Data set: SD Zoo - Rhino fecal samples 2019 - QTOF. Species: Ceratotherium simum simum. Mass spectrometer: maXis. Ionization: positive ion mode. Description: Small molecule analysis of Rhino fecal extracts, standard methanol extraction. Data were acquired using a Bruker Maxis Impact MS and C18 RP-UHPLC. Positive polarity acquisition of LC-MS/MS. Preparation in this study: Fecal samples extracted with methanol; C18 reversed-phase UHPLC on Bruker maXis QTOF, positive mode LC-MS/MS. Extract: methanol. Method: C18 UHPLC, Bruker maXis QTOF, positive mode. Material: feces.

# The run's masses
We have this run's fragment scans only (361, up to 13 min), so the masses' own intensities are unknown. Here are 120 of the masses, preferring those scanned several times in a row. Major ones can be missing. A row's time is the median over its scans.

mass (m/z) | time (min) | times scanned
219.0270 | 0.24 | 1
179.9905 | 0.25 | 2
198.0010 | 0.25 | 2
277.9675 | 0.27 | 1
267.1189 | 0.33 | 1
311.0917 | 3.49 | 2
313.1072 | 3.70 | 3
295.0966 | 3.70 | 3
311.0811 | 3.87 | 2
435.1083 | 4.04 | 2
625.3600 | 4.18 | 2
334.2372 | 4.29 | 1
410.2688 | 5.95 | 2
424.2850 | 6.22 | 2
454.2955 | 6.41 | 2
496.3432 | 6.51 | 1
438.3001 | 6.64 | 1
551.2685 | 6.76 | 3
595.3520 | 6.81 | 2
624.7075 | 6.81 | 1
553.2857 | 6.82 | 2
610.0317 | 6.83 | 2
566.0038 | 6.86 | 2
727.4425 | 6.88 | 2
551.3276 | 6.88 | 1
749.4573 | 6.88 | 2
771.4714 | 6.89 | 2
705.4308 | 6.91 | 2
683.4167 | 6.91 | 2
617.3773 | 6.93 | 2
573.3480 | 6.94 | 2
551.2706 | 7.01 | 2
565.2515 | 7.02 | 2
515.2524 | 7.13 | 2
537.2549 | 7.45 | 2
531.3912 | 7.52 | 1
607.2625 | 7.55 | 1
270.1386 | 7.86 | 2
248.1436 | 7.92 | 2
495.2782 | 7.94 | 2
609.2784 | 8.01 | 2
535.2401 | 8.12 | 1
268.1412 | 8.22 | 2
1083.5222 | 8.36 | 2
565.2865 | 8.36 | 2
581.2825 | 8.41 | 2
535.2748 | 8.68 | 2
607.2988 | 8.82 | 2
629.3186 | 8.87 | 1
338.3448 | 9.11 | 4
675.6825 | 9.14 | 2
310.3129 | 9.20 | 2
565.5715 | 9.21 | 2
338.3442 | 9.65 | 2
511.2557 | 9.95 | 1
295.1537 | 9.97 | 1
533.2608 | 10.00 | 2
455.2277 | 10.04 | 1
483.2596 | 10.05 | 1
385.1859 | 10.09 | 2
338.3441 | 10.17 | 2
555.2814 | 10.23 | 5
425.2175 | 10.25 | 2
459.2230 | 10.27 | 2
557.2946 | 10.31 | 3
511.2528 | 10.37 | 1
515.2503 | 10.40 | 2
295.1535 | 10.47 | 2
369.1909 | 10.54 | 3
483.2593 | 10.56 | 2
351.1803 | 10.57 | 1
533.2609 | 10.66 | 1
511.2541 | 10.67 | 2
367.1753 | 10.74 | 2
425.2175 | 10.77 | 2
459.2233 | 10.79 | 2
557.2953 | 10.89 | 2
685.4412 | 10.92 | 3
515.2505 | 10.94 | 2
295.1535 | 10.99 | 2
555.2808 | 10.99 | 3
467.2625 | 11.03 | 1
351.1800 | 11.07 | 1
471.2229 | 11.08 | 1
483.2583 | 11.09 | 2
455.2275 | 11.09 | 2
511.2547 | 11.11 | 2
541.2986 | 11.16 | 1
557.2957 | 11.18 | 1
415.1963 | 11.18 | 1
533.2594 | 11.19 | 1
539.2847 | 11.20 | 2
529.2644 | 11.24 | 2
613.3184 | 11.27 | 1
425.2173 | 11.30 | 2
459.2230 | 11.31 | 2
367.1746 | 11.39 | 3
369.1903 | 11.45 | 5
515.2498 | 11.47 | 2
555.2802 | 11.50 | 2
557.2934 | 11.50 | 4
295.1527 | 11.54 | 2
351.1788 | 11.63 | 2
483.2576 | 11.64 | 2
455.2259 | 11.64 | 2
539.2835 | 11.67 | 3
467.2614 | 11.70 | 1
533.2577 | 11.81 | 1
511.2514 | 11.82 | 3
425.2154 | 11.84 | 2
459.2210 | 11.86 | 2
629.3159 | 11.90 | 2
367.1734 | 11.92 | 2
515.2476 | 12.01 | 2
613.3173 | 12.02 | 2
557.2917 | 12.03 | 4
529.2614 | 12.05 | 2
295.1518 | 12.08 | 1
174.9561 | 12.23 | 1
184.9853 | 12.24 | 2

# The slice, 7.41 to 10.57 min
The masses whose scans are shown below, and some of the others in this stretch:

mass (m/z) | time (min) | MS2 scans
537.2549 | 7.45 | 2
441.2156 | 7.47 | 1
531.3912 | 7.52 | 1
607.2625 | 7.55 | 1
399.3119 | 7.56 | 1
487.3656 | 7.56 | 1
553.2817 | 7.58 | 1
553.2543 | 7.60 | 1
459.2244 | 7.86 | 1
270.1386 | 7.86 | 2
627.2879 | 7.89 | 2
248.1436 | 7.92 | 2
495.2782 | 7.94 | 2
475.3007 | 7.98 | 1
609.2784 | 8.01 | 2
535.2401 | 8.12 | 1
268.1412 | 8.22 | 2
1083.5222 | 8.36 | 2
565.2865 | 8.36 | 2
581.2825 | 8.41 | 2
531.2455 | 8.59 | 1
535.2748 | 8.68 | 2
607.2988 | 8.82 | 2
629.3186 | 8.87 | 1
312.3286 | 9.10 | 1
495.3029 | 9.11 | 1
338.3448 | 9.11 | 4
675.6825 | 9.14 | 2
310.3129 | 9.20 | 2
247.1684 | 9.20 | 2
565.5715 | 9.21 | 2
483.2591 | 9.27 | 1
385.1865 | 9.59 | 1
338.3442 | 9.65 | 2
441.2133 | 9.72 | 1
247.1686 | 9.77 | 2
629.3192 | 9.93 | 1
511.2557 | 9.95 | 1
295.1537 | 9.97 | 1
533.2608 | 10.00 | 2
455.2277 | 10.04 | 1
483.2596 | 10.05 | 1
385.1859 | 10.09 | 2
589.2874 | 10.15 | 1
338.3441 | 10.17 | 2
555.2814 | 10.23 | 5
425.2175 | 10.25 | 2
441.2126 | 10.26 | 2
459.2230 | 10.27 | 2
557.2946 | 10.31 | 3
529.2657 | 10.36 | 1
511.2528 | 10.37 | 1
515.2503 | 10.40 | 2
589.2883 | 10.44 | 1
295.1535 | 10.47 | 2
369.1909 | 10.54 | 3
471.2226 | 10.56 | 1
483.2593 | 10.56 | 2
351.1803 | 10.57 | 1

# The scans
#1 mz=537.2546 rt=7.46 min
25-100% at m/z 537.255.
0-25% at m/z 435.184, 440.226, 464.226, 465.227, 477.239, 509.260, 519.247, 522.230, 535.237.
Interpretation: Mass differences fit H2O to 519.247, CO to 509.260.

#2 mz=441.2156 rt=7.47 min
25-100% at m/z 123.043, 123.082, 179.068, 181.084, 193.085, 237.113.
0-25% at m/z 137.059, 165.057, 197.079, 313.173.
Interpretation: Tentative composition C22H33O9+. This scan alone may not settle the call.

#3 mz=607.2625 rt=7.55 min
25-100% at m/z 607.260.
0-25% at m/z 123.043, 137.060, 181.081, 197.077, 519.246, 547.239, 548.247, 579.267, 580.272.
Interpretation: Mass differences fit CO to 579.267, C2H4O2 to 547.239.

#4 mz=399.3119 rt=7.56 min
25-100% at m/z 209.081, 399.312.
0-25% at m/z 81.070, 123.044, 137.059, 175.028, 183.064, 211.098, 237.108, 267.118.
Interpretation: Low-mass fragments fit 81.070 C6H9+.

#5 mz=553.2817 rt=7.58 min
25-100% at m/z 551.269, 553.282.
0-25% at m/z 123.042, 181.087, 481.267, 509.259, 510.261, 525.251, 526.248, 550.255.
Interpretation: Tentative composition C30H42NaO8+. This scan alone may not settle the call.

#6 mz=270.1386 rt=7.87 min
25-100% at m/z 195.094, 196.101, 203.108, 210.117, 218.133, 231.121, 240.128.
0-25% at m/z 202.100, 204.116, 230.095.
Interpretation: Mass differences fit CH2O to 240.128, C2H4O2 to 210.117.

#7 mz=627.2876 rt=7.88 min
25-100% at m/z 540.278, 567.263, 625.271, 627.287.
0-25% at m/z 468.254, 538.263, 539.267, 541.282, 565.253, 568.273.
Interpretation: Tentative formulas, best first: C27H47O16+, score 0.74. Top candidate: [M+H]+ of C27H46O16. Under C27H47O16+: fragment formulas: 567.263 C25H43O14+, 565.253 C25H41O14+, 539.267 C24H43O13+. Mass differences fit C2H4O2 to 567.263.

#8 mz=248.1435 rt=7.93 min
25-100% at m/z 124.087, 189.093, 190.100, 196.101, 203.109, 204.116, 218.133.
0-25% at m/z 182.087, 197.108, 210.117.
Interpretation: Likely calcium adduct ion: CaC9H24N2O3+.

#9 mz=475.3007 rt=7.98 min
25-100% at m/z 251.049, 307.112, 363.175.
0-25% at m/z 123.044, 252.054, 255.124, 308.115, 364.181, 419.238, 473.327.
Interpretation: Ion C28H44O4P+, likely [M+H]+ of C28H43O4P; structure open.

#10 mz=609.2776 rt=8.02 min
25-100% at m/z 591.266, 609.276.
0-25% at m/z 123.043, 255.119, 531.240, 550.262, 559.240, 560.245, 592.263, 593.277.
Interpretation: Tentative formulas, best first: C31H42N2NaO9+, score 0.16; C28H41N4O11+, score 0.10. Mass differences fit H2O to 591.266.

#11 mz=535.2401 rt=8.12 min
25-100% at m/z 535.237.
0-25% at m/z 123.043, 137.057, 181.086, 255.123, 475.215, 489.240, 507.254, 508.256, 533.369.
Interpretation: Tentative composition C24H39O13+.
Annotated peaks: m/z 475.215 C22H35O11+; m/z 535.237 C24H39O13+ precursor

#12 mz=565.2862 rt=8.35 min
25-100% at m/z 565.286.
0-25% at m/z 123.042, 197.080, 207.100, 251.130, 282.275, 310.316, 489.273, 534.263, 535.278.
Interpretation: Tentative composition C34H37N4O4+. This scan alone may not settle the call.
Chance of each structure for C34H36N4O4 [M+H]+: CCCCc1nc(C)n(-c2ccc3c(c2)C(O)CC3)c(=O)c1Cc1ccc(-c2ccccc2C(=NOC)NC=O)cc1: 0.22; C=Cc1c2[nH]c(c1C)C=C1NC(=C3c4[nH]c(c(C)c4C(=O)C3C(=O)OC)C=c3[nH]c(c(C=O)c3CC)=C2)C(CC)C1C: 0.06; not listed: 0.72

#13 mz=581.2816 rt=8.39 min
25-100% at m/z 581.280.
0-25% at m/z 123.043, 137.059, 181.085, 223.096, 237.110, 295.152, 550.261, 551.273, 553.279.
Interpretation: Mass differences fit CH2O to 551.273.

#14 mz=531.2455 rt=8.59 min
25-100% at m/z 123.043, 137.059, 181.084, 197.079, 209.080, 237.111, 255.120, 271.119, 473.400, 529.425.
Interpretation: Tentative composition C25H39O12+. This scan alone may not settle the call.
Annotated peaks: m/z 271.119 C13H19O6+

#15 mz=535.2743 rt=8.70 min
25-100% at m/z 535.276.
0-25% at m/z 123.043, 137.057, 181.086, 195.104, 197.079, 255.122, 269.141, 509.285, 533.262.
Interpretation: Unknown.

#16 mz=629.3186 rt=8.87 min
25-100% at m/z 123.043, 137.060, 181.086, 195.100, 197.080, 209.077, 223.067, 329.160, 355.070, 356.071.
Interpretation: Reads as siloxane background ion. This scan alone may not settle the call.

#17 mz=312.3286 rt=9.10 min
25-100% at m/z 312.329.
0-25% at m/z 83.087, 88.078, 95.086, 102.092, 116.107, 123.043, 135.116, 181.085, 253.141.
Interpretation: Composition C20H42NO+; not identified further. This scan alone may not settle the call.

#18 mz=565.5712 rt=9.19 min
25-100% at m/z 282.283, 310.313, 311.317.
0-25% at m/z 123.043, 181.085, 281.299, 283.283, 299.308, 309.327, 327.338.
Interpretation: Composition C36H73N2O2+; not identified further. This scan alone may not settle the call.

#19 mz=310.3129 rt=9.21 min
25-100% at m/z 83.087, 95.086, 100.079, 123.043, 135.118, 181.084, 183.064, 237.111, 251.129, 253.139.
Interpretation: Tentative composition C20H40NO+. This scan alone may not settle the call. Much of the strong signal is not assigned to this ion.

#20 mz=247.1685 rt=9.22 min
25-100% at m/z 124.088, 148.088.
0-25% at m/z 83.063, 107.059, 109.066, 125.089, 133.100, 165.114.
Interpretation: Tentative composition C12H19N6+.
Annotated peaks: m/z 107.059 C6H7N2+; m/z 124.088 C6H10N3+; m/z 148.088 C8H10N3+; m/z 165.114 C8H13N4+

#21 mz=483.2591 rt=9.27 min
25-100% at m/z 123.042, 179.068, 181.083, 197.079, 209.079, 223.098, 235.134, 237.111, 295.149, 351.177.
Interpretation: Tentative composition C23H40NaO9+. This scan alone may not settle the call.
Annotated peaks: m/z 223.098 C12H15O4+; m/z 351.177 C17H28NaO6+

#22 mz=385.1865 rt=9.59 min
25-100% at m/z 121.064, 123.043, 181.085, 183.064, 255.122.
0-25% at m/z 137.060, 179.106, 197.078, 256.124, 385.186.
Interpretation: Tentative composition C17H30NaO8+.
Annotated peaks: m/z 179.106 C11H15O2+; m/z 385.186 C17H30NaO8+ precursor

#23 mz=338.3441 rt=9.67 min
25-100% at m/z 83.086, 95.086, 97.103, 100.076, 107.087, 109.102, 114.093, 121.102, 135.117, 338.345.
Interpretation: Ion C22H44NO+, likely [M+H]+ of C22H43NO; structure open. Likely class: Fatty Acyls.
Annotated peaks: m/z 83.086 C6H11+; m/z 95.086 C7H11+; m/z 100.076 C5H10NO+; m/z 107.087 C8H11+; m/z 109.102 C8H13+; m/z 114.093 C6H12NO+; m/z 121.102 C9H13+; m/z 135.117 C10H15+; m/z 338.345 C22H44NO+ precursor

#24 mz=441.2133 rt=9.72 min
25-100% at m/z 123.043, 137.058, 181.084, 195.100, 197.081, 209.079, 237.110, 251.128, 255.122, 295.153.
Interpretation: Tentative composition C20H34NaO9+. This scan alone may not settle the call.
Annotated peaks: m/z 295.153 C14H24NaO5+

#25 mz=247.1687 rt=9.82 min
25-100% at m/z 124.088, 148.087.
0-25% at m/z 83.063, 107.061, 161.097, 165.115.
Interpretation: Tentative composition C12H19N6+.
Annotated peaks: m/z 107.061 C6H7N2+; m/z 124.088 C6H10N3+; m/z 148.087 C8H10N3+

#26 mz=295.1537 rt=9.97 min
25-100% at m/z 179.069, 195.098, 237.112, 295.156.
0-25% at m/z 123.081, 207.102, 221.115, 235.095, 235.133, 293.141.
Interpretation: Tentative composition C14H24NaO5+.
Annotated peaks: m/z 123.081 C8H11O+; m/z 207.102 C12H15O3+; m/z 221.115 C11H18NaO3+; m/z 235.095 C11H16NaO4+
Chance of each structure for C14H24O5 [M+Na]+: 1,2-bis[(4S)-2,2-dimethyl-1,3-dioxolan-4-yl]but-3-en-2-ol, C=CC(O)(CC1COC(C)(C)O1)C1COC(C)(C)O1: 0.16; not listed: 0.84

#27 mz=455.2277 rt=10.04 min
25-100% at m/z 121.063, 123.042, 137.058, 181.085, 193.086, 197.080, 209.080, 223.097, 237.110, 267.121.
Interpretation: Tentative composition C23H35O9+.
Annotated peaks: m/z 193.086 C11H13O3+; m/z 223.097 C12H15O4+; m/z 267.121 C14H19O5+

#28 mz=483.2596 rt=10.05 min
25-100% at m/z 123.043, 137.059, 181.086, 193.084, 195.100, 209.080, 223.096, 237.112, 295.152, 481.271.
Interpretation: Tentative composition C23H40NaO9+. This scan alone may not settle the call.
Annotated peaks: m/z 193.084 C9H14NaO3+

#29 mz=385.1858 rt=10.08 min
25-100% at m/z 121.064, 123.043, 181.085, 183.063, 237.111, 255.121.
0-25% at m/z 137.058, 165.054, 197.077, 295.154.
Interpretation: Tentative composition C17H30NaO8+.
Annotated peaks: m/z 165.054 C9H9O3+; m/z 183.063 C7H12NaO4+

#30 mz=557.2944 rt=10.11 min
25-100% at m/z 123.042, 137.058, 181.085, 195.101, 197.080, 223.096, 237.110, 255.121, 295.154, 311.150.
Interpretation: Tentative formulas, best first: C26H46NaO11+, score 0.14.

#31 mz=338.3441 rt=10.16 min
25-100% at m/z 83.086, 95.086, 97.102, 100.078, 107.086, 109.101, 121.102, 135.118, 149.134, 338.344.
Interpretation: Ion C22H44NO+, likely [M+H]+ of C22H43NO; structure open. Likely class: Fatty Acyls.
Annotated peaks: m/z 83.086 C6H11+; m/z 95.086 C7H11+; m/z 97.102 C7H13+; m/z 107.086 C8H11+; m/z 109.101 C8H13+; m/z 121.102 C9H13+; m/z 135.118 C10H15+; m/z 149.134 C11H17+; m/z 338.344 C22H44NO+ precursor

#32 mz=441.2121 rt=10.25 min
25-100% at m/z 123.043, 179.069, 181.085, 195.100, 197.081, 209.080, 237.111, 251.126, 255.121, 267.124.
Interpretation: Ion C20H34NaO9+, likely [M+Na]+ of C20H34O9; structure open. This scan alone may not settle the call.
Annotated peaks: m/z 267.124 C14H19O5+

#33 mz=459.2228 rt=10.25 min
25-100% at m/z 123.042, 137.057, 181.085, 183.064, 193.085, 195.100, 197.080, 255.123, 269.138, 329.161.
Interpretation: Tentative composition C20H36NaO10+. This ion alone may not settle the call.
Annotated peaks: m/z 329.161 C16H25O7+

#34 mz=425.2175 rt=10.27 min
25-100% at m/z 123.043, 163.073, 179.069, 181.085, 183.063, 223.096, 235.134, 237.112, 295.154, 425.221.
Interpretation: Ion C20H34NaO8+, likely [M+Na]+ of C20H34O8; structure open. This scan alone may not settle the call.
Annotated peaks: m/z 163.073 C8H12NaO2+; m/z 183.063 C7H12NaO4+

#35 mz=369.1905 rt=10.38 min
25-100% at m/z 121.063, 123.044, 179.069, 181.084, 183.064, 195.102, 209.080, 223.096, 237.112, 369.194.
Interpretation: Ion C19H29O7+, likely [M+H]+ of C19H28O7; structure open. This scan alone may not settle the call.
Annotated peaks: m/z 183.064 C9H11O4+; m/z 223.096 C12H15O4+; m/z 369.194 C19H29O7+ precursor
Chance of each structure for C19H28O7 [M+H]+: CC1CCC2C(C)C(OC(=O)CCC(=O)O)OC3OC4(C)CCC1C32O4: 0.17; not listed: 0.83

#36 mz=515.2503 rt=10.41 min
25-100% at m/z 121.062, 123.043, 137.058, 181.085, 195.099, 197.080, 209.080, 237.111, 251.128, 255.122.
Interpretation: Tentative composition C23H40NaO11+. This scan alone may not settle the call.

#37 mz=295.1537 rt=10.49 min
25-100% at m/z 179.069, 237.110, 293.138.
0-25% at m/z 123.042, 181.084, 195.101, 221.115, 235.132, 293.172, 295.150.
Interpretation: Tentative composition C14H24NaO5+.
Annotated peaks: m/z 221.115 C11H18NaO3+; m/z 295.150 C14H24NaO5+ precursor
Chance of each structure for C14H24O5 [M+Na]+: 1,2-bis[(4S)-2,2-dimethyl-1,3-dioxolan-4-yl]but-3-en-2-ol, C=CC(O)(CC1COC(C)(C)O1)C1COC(C)(C)O1: 0.16; not listed: 0.84

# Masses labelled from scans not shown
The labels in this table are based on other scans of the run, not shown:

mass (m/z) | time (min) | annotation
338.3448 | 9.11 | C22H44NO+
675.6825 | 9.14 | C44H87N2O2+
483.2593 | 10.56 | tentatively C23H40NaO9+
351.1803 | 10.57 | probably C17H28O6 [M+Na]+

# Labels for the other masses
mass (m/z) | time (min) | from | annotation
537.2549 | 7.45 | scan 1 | unknown
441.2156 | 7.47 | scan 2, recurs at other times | tentatively C22H33O9+ (perhaps background, or a peak's tail)
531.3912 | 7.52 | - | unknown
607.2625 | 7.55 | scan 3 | unknown
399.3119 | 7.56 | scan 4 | unknown
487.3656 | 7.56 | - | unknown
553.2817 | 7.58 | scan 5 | tentatively C30H42NaO8+
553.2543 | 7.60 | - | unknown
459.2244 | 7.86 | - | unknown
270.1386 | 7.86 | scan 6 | unknown
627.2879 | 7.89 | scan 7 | unknown
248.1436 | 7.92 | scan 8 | probably a calcium adduct ion
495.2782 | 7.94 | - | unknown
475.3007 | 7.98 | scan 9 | probably C28H43O4P [M+H]+
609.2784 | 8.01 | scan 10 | unknown
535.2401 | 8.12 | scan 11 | tentatively C24H39O13+
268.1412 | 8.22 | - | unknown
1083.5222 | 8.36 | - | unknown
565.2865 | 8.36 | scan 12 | tentatively C34H37N4O4+
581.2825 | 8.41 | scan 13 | unknown
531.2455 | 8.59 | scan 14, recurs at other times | tentatively C25H39O12+ (perhaps background, or a peak's tail)
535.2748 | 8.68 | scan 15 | unknown
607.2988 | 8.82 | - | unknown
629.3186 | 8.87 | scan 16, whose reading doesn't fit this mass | unknown
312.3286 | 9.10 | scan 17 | probably C20H42NO+
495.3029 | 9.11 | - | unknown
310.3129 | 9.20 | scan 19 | tentatively C20H40NO+ (the spectrum may be mixed)
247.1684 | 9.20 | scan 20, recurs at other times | tentatively C12H19N6+ (perhaps background, or a peak's tail)
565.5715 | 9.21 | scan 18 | probably C36H73N2O2+
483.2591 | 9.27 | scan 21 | tentatively C23H40NaO9+
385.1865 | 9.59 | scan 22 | tentatively C17H30NaO8+
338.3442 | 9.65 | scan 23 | probably C22H43NO [M+H]+
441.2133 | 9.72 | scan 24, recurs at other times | tentatively C20H34NaO9+ (perhaps background, or a peak's tail)
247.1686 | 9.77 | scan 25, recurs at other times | tentatively C12H19N6+ (perhaps background, or a peak's tail)
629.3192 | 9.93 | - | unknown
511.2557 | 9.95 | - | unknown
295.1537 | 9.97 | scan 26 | tentatively C14H24NaO5+
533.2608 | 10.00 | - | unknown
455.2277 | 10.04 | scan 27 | tentatively C23H35O9+
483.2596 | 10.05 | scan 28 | tentatively C23H40NaO9+
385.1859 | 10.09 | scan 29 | tentatively C17H30NaO8+
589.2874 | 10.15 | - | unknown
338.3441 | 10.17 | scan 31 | probably C22H43NO [M+H]+
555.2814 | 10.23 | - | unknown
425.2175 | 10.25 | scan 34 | probably C20H34O8 [M+Na]+
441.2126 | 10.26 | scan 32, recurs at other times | probably C20H34O9 [M+Na]+ (perhaps background, or a peak's tail)
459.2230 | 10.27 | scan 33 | tentatively C20H36NaO10+
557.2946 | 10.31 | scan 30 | unknown
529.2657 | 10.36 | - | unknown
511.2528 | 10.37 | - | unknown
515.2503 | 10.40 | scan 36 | tentatively C23H40NaO11+
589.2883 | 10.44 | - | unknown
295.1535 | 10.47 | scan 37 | tentatively C14H24NaO5+
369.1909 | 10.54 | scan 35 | probably C19H28O7 [M+H]+
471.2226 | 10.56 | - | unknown